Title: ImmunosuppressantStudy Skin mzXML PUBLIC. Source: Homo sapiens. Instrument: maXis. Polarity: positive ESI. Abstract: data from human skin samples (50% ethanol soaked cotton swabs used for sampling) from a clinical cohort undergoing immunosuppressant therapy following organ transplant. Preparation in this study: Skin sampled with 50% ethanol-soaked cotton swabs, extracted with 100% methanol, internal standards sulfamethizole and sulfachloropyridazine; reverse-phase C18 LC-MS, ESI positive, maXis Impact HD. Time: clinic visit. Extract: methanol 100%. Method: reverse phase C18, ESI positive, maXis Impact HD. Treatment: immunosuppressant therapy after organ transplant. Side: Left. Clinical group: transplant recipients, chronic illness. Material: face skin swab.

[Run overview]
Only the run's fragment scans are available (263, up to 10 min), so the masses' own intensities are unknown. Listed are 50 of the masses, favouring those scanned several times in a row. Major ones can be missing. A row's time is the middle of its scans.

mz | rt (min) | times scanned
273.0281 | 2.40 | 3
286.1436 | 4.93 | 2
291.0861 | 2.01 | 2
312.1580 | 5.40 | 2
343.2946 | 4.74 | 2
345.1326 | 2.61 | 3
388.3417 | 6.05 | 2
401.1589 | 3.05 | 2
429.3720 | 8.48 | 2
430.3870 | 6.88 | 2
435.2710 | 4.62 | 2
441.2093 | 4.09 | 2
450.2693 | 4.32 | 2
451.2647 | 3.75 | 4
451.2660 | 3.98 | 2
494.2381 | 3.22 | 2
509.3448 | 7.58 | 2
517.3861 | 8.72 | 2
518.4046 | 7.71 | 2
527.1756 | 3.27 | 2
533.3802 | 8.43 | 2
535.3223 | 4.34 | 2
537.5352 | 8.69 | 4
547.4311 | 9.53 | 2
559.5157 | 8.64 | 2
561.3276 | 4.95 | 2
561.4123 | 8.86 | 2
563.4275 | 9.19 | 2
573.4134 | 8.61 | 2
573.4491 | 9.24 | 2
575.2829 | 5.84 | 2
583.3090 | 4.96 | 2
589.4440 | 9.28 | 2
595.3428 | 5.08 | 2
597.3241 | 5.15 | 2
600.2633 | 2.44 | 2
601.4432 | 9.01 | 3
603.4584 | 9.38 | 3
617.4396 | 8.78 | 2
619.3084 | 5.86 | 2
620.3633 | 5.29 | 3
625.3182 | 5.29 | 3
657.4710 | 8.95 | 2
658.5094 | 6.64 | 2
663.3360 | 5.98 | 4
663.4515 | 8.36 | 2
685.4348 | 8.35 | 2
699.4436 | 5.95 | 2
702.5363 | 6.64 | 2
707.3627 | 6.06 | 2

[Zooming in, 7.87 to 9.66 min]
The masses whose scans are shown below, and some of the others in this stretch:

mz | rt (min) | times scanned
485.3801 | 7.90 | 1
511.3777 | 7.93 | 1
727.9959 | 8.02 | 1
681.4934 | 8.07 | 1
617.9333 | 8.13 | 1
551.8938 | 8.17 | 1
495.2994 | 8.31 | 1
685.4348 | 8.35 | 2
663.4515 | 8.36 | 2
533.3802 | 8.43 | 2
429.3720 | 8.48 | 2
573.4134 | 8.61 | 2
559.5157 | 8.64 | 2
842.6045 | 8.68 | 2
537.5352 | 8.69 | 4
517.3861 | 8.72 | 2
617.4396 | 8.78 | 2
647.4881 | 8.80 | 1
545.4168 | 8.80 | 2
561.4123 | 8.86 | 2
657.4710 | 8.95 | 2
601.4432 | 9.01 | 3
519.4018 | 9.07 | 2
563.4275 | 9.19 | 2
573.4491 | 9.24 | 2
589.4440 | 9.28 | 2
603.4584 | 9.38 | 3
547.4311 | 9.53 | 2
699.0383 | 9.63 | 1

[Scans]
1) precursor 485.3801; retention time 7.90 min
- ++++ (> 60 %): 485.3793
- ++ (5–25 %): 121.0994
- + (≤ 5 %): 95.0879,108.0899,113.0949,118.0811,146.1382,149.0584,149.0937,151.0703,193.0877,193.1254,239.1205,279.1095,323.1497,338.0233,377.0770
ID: Tentative composition C26H54NaO6+. This ion alone may not settle the call.

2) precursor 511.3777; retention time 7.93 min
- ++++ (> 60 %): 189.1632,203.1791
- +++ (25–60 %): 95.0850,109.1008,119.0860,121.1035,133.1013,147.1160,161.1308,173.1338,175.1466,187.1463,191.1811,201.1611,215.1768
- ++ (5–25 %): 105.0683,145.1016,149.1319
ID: The ion is C33H51O4+.

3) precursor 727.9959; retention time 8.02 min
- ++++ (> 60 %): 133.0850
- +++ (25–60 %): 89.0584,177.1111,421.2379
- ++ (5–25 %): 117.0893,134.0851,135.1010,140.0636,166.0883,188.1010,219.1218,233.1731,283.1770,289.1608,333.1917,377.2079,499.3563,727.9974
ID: Fragments with one fitting formula: 135.1010 C6H15O3+.

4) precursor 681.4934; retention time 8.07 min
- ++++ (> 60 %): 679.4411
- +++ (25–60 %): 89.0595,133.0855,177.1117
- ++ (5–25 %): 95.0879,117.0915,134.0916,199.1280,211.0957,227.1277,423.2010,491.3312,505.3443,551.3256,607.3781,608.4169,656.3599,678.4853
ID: Fragments with one fitting formula: 117.0915 C6H13O2+, 89.0595 C4H9O2+. Commonly read as 89.0595 (polyethylene glycol unit), though other structures fit.

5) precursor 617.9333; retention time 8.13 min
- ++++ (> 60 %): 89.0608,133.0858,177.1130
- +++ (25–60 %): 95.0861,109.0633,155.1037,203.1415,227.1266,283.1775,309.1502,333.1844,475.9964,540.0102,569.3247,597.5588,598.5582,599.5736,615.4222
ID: Fragments with one fitting formula: 95.0861 C7H11+, 89.0608 C4H9O2+. Commonly read as 89.0608 (polyethylene glycol unit), though other structures fit.

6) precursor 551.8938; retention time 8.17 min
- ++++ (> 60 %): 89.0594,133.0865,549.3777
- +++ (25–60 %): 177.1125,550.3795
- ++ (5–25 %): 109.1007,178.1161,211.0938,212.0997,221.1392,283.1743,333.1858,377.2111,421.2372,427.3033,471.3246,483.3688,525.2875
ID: Fragments with one fitting formula: 133.0865 C6H13O3+, 109.1007 C8H13+, 89.0594 C4H9O2+. Commonly read as 133.0865 (polyethylene glycol unit), 89.0594 (polyethylene glycol unit), though other structures fit.

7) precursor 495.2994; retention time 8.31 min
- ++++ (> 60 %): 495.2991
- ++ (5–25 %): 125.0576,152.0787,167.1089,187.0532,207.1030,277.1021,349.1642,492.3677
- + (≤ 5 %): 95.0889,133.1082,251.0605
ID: The ion is C29H45NaO3P+. This ion alone may not settle the call.

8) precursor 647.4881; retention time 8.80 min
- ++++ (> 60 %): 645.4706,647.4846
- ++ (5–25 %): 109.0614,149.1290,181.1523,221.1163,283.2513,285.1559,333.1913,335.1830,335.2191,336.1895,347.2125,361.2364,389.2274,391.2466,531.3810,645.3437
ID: Unknown.

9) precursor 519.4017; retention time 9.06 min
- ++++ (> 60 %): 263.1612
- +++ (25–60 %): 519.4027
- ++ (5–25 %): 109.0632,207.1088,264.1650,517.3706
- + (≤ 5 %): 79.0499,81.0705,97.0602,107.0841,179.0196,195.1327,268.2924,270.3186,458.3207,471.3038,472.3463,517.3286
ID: C30H56NaO5+; most likely C30H56O5 as [M+Na]+. No structure assigned. Class: Fatty Acyls. A better scan would help confirm this.

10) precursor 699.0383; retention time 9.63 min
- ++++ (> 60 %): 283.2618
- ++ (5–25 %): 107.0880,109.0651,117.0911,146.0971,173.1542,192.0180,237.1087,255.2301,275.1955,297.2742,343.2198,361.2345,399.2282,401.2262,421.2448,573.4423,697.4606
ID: Fragments with one fitting formula: 173.1542 C10H21O2+, 146.0971 C10H12N+, 109.0651 C7H9O+.

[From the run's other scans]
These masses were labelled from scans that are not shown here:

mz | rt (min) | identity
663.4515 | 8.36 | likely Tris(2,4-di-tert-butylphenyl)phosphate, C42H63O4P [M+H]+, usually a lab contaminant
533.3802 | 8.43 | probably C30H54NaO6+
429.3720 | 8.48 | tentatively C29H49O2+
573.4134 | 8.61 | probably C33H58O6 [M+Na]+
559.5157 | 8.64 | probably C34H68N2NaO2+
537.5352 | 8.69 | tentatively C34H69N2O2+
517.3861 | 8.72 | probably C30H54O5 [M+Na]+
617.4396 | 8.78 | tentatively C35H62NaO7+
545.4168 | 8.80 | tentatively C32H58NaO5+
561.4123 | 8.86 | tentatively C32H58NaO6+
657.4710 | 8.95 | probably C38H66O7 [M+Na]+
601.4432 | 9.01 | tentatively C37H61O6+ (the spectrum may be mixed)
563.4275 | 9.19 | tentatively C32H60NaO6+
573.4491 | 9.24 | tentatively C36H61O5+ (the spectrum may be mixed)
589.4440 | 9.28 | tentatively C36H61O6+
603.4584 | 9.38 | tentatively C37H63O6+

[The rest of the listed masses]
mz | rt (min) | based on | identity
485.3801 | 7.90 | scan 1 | tentatively C26H54NaO6+
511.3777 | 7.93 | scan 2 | probably C33H51O4+
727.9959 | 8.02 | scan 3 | no label
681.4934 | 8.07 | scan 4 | no label
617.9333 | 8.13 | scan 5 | no label
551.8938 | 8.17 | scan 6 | no label
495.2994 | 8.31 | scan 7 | probably C29H45NaO3P+
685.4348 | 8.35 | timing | probably [M+Na]+ of the molecule that gives 663.4515 (likely Tris(2,4-di-tert-butylphenyl)phosphate), usually a lab contaminant
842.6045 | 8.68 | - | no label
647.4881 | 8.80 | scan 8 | no label
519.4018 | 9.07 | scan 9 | probably C30H56O5 [M+Na]+
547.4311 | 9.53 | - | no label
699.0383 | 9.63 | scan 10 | no label

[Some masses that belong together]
- At 8.36 min, 2 masses probably come from one molecule, likely Tris(2,4-di-tert-butylphenyl)phosphate (C42H63O4P), usually a lab contaminant: 663.4515 [M+H]+ and 685.4348 [M+Na]+.